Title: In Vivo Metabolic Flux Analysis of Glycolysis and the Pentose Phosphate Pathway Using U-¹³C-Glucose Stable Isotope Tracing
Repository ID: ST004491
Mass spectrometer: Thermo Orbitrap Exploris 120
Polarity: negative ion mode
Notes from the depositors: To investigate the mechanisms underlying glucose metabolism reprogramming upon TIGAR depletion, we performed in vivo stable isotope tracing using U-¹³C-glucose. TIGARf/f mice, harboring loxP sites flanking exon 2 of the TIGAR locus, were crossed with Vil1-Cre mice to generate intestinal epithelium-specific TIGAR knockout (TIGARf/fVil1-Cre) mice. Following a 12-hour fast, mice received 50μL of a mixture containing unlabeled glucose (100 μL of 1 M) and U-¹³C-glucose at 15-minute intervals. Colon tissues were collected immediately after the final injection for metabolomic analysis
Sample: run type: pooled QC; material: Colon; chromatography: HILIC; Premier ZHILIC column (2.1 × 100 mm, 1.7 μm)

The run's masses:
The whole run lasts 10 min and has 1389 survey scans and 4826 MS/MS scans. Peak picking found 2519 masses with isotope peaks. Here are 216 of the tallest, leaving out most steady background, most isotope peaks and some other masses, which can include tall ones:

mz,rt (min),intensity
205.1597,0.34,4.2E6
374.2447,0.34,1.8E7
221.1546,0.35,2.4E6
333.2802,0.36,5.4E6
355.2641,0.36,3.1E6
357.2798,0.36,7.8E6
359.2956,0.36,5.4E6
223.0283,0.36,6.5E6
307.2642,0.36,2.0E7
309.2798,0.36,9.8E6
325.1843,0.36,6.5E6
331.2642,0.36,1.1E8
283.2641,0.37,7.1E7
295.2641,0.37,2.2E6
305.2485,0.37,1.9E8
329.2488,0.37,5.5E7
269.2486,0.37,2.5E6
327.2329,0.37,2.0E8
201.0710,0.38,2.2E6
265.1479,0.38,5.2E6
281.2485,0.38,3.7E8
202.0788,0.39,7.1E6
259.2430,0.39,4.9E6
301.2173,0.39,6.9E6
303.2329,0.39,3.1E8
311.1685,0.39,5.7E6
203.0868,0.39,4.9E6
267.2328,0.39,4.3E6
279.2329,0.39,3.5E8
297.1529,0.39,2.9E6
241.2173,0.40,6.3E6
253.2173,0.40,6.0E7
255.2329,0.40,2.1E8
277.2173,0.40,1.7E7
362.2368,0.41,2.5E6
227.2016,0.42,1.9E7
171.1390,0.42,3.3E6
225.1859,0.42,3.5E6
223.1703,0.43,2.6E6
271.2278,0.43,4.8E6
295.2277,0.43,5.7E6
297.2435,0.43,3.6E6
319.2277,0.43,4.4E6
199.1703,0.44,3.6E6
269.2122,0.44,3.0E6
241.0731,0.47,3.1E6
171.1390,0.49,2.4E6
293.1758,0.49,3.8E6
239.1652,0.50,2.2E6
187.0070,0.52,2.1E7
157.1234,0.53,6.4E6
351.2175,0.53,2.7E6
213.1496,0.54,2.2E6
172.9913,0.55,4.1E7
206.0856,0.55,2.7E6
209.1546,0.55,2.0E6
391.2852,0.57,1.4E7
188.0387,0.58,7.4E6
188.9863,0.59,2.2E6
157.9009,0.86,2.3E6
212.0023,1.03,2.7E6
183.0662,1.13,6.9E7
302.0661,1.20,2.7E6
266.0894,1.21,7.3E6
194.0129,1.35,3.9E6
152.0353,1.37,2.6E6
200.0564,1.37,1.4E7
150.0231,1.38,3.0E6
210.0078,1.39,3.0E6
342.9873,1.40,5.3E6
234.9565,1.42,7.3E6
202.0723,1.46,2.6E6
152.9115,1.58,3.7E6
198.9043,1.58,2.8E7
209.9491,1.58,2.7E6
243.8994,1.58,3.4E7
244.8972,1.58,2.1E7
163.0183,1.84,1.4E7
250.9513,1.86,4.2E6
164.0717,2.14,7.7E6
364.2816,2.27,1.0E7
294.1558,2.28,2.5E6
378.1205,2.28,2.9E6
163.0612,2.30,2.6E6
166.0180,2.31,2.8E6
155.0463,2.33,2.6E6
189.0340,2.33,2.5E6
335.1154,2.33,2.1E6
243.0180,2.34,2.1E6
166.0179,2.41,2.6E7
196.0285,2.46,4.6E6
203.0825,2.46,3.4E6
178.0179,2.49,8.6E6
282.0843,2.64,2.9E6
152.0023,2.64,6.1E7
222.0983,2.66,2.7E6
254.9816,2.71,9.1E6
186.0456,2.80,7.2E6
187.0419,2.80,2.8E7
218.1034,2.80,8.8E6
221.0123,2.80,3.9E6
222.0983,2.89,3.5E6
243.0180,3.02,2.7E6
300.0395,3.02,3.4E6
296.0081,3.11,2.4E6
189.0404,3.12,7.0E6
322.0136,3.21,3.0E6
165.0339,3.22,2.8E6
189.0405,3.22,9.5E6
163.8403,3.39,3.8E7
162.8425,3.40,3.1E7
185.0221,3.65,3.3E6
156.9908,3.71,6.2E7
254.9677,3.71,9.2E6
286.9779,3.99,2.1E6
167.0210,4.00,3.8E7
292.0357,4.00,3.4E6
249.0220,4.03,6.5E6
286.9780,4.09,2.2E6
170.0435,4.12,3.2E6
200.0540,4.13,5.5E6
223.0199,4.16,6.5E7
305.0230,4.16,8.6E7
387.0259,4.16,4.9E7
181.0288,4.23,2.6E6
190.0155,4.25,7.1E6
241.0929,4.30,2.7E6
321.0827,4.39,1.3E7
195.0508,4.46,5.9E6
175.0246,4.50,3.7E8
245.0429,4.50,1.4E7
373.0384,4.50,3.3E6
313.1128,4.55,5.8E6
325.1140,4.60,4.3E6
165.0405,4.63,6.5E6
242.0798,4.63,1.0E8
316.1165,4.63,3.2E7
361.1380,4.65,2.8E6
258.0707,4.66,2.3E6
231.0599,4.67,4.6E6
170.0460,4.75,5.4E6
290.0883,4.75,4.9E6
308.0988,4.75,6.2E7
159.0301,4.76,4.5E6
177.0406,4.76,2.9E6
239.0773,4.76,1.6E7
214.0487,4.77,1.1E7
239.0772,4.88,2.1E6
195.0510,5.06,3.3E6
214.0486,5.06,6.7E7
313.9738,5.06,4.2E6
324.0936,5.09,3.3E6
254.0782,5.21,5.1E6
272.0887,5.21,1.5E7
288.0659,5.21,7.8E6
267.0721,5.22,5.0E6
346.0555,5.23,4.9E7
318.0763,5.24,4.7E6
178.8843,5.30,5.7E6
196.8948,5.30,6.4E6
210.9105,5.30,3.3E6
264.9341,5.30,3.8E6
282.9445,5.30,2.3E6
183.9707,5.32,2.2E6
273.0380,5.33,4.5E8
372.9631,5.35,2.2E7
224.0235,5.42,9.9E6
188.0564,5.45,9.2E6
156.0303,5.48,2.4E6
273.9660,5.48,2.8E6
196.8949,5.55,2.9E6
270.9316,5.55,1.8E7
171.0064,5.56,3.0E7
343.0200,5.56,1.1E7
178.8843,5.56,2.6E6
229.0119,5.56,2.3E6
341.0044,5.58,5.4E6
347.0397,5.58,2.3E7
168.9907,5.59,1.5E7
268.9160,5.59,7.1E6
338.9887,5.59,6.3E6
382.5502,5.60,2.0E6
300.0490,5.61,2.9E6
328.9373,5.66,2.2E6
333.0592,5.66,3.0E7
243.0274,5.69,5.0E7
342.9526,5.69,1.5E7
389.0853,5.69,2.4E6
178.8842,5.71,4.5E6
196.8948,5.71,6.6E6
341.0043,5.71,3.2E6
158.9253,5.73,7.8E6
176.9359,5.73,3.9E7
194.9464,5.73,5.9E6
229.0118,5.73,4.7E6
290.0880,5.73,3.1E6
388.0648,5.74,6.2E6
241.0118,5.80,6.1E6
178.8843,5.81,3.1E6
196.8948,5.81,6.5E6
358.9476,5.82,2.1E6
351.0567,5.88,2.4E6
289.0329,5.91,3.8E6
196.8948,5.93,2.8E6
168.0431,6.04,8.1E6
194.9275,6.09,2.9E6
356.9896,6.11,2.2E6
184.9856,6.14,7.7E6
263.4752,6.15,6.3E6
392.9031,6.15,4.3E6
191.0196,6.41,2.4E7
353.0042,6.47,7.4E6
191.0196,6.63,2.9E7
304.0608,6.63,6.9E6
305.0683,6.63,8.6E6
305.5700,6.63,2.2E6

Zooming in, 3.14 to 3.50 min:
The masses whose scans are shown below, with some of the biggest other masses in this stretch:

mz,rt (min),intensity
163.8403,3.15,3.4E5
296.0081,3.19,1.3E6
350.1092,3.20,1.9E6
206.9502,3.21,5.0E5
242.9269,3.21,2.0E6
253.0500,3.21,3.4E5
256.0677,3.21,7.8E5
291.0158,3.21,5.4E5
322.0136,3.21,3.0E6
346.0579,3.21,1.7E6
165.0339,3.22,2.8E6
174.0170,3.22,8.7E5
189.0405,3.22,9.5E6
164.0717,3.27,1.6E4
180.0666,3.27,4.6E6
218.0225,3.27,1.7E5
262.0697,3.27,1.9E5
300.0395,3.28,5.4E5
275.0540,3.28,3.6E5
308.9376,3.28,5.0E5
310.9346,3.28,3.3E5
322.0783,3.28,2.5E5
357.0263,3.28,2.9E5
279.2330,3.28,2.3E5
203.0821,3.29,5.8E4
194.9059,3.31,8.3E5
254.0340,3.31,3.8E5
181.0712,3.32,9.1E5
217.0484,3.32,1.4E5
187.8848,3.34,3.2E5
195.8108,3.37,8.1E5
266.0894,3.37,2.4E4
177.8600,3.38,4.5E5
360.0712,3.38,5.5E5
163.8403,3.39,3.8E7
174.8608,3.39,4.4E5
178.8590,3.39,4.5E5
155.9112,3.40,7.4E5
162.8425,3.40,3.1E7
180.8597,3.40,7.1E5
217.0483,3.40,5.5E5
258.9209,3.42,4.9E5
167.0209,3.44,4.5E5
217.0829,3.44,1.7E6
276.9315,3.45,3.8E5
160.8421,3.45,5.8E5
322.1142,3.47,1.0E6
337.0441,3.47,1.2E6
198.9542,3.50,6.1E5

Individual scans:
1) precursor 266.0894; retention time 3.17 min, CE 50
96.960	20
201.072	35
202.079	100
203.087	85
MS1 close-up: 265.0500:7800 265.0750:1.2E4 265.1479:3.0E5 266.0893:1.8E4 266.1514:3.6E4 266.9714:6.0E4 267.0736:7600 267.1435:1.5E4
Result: Ion formula probably C10H12N5O4-. Much of the strong signal is not assigned to this ion. The spectrum may be mixed.

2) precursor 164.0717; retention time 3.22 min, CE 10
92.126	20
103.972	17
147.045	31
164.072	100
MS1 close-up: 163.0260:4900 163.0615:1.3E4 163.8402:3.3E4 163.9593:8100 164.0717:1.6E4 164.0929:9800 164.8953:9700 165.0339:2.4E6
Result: Mass differences fit NH3 to 147.045. Likely formula C9H11NO2 ([M-H]-, ion C9H10NO2-). The spectrum may be mixed.

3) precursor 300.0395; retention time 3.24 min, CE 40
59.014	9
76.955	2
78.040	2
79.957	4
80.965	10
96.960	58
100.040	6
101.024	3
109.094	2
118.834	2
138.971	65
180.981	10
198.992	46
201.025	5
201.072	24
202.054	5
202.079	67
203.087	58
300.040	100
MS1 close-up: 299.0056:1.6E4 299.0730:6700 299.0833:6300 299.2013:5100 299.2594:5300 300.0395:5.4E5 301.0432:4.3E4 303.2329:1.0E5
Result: Mass differences fit C8H13NO5 to 96.960. Assigned product ions: 198.992 C4H7O7S-, 138.971 C2H3O5S-, 96.960 HO4S-. Composition C8H14NO9S-; not identified further. (p = 0.99) Likely class: Organooxygen compounds.

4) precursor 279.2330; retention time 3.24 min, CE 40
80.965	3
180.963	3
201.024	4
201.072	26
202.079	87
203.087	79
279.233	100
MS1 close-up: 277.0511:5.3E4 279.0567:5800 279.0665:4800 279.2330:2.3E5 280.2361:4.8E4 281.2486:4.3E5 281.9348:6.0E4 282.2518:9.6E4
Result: Ion formula probably C18H31O2-. Much of the strong signal is not assigned to this ion.

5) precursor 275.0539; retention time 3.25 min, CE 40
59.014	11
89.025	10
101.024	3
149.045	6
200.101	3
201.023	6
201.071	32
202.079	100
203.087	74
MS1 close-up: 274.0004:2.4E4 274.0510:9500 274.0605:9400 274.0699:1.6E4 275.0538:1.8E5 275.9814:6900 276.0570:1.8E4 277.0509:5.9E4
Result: By mass alone: 149.045 C5H9O5-, 89.025 C3H5O3-, 59.014 C2H3O2-. No formula scored well. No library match.

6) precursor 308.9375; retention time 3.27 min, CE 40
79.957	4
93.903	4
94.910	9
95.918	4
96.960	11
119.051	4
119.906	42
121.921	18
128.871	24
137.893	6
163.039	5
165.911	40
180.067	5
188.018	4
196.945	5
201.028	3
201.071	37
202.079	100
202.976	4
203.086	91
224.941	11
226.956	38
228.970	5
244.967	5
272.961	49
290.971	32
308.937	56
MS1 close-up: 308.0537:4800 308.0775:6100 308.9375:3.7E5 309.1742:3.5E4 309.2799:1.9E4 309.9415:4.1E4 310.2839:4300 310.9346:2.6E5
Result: Reads as inorganic or metal-containing ion. (p = 0.80)

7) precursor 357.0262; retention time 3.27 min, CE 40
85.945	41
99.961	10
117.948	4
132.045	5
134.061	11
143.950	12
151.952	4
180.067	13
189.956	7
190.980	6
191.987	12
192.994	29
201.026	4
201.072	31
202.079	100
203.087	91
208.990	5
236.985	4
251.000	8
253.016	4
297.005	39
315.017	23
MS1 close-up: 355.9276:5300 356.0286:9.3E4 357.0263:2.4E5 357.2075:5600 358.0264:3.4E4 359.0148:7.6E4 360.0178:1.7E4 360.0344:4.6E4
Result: Mass differences fit C2H2O to 315.017, C2H4O2 to 297.005. No formula scored well. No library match.

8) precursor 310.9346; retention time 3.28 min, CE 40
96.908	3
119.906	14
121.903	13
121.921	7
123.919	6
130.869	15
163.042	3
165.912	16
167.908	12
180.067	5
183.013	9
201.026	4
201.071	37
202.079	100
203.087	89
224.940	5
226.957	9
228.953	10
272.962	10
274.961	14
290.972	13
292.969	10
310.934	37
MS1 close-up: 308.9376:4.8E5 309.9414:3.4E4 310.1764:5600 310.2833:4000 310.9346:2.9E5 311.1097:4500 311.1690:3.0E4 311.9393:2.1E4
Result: Reads as inorganic or metal-containing ion. (p = 0.80)

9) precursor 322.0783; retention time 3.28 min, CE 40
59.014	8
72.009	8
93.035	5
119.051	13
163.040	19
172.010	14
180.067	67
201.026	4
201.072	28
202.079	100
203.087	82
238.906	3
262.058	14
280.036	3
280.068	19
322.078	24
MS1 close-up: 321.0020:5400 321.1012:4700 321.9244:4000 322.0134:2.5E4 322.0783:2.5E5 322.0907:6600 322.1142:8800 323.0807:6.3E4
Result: Mass differences fit C2H2O to 280.068, C2H4O2 to 262.058. By mass alone: 72.009 C2H2NO2-, 59.014 C2H3O2-. No formula scored well. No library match.

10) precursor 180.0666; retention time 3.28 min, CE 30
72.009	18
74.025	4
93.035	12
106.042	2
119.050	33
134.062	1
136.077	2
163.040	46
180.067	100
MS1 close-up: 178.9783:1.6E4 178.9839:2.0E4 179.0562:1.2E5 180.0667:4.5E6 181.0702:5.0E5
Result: Fragment formulas: 163.040 C9H7O3-, 119.050 C8H7O-, 72.009 C2H2NO2-. Putatively Tyrosine (C9H11NO3, [M-H]-): NC(Cc1ccc(O)cc1)C(=O)O

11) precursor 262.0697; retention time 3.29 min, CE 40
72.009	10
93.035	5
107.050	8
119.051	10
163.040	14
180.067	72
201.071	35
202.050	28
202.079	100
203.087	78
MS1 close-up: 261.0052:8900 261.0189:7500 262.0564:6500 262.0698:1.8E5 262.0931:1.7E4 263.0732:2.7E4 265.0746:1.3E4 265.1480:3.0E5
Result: Appears at about the same time as scan 10, and together they fit one molecule, C9H11NO3, as [M-H]- there and [M-H+CH3COONa]- here. Without that clue: Mass differences fit C2H4O2 to 202.050. By mass alone: 107.050 C7H7O-, 93.035 C6H5O-, 72.009 C2H2NO2-. No formula scored well. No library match.

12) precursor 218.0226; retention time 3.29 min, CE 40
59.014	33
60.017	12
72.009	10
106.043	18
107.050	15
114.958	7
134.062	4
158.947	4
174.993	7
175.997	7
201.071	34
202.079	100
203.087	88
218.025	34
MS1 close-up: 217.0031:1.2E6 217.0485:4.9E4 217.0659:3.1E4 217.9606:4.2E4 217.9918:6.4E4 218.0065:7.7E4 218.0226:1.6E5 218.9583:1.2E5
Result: By mass alone: 107.050 C7H7O-, 72.009 C2H2NO2-, 59.014 C2H3O2-. No formula scored well. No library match. The spectrum may be mixed.

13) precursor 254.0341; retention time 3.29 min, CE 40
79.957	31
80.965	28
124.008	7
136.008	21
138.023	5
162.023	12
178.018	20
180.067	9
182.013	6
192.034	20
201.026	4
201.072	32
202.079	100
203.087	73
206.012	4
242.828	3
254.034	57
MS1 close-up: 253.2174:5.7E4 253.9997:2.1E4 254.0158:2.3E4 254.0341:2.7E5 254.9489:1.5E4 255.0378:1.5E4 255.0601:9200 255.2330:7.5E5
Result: Composition C7H12NO7S-; not identified further. Another ion of the same compound would help confirm this. Much of the strong signal is not assigned to this ion.

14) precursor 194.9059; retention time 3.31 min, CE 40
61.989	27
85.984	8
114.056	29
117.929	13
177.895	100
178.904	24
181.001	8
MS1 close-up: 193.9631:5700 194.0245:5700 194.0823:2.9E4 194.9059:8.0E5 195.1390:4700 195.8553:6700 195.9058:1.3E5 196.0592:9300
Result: Reads as inorganic or metal-containing ion. (p = 0.80)

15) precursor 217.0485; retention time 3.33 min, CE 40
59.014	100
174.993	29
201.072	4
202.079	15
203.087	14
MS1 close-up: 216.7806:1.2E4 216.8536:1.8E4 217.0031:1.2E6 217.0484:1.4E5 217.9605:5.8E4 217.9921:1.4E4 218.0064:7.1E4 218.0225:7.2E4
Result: Tentatively Mannitol, OCC(O)C(O)C(O)C(O)CO or a related isomer (C6H14O6, [M+Cl]-). (p = 0.55) The spectrum may be mixed.
Structure candidates for C6H14O6 [M+Cl]-, most likely first:
Mannitol, OCC(O)C(O)C(O)C(O)CO (22%)
not listed (78%)

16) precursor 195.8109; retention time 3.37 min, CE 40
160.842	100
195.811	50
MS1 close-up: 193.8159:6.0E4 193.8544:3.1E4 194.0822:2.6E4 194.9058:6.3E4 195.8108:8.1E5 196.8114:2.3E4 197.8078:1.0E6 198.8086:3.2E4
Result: Reads as inorganic or metal-containing ion. (p = 0.65)

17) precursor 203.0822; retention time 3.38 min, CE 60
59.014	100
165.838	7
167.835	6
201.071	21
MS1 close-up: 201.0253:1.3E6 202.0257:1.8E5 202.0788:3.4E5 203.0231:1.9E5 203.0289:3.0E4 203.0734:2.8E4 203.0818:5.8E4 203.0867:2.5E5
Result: By mass alone: 59.014 C2H3O2-. Ranked ion formulas (unconfirmed): C11H11N2O2-, score 0.32. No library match. The spectrum may be mixed.

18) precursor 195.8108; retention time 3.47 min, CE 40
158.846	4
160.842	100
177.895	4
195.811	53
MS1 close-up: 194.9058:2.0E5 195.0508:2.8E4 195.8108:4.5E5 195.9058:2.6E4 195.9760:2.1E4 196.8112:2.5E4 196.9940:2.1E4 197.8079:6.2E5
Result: Reads as inorganic or metal-containing ion. (p = 0.80)

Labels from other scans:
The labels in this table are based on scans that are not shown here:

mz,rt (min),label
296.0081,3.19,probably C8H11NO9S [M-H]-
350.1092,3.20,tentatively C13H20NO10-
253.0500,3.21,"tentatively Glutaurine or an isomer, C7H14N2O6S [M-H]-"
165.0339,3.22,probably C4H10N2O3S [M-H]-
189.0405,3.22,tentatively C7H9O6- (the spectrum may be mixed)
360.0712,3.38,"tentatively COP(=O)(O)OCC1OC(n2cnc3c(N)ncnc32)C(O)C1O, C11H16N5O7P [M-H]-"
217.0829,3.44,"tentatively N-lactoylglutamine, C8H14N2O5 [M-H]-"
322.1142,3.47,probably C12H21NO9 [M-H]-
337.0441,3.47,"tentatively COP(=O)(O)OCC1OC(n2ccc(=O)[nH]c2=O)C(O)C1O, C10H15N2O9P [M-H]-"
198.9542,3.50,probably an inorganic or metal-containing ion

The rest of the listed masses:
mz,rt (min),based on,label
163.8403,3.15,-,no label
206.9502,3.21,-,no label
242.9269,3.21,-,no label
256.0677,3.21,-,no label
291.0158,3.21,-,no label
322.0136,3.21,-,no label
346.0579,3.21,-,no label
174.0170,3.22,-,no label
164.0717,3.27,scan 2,probably C9H11NO2 [M-H]- (the spectrum may be mixed)
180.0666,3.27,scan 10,"putatively Tyrosine, C9H11NO3 [M-H]-"
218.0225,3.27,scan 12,no label
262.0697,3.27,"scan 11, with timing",probably [M-H+CH3COONa]- of the molecule that gives 180.0666 (putatively Tyrosine)
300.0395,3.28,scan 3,C8H14NO9S-
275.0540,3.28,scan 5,no label
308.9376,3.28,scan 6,probably an inorganic or metal-containing ion
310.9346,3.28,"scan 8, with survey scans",probably an isotope peak of 308.9376
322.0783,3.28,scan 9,no label
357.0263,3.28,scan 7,no label
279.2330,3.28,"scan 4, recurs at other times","tentatively C18H31O2- (the spectrum may be mixed) (perhaps background, or a peak's tail)"
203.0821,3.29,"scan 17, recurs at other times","no label (perhaps background, or a peak's tail)"
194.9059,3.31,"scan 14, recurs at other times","probably an inorganic or metal-containing ion (perhaps background, or a peak's tail)"
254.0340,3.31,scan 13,probably C7H12NO7S- (the spectrum may be mixed)
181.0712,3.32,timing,probably [M-H]- of the molecule that gives 217.0484 (tentatively Mannitol or an isomer)
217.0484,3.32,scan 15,"tentatively Mannitol or an isomer, C6H14O6 [M+Cl]- (the spectrum may be mixed)"
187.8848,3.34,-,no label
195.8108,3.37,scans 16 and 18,probably an inorganic or metal-containing ion
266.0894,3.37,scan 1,tentatively C10H12N5O4- (the spectrum may be mixed)
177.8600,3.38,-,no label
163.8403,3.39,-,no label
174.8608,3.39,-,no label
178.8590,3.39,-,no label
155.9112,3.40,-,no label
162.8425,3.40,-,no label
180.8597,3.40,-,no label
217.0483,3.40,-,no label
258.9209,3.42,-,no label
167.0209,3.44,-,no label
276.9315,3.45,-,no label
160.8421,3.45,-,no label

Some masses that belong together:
- At 3.27 min, 2 masses probably come from one molecule, putatively Tyrosine (C9H11NO3): 180.0666 [M-H]- and 262.0697 [M-H+CH3COONa]-.
- At 3.32 min, 2 masses probably come from one molecule, tentatively Mannitol or an isomer (C6H14O6): 217.0484 [M+Cl]- and 181.0712 [M-H]-.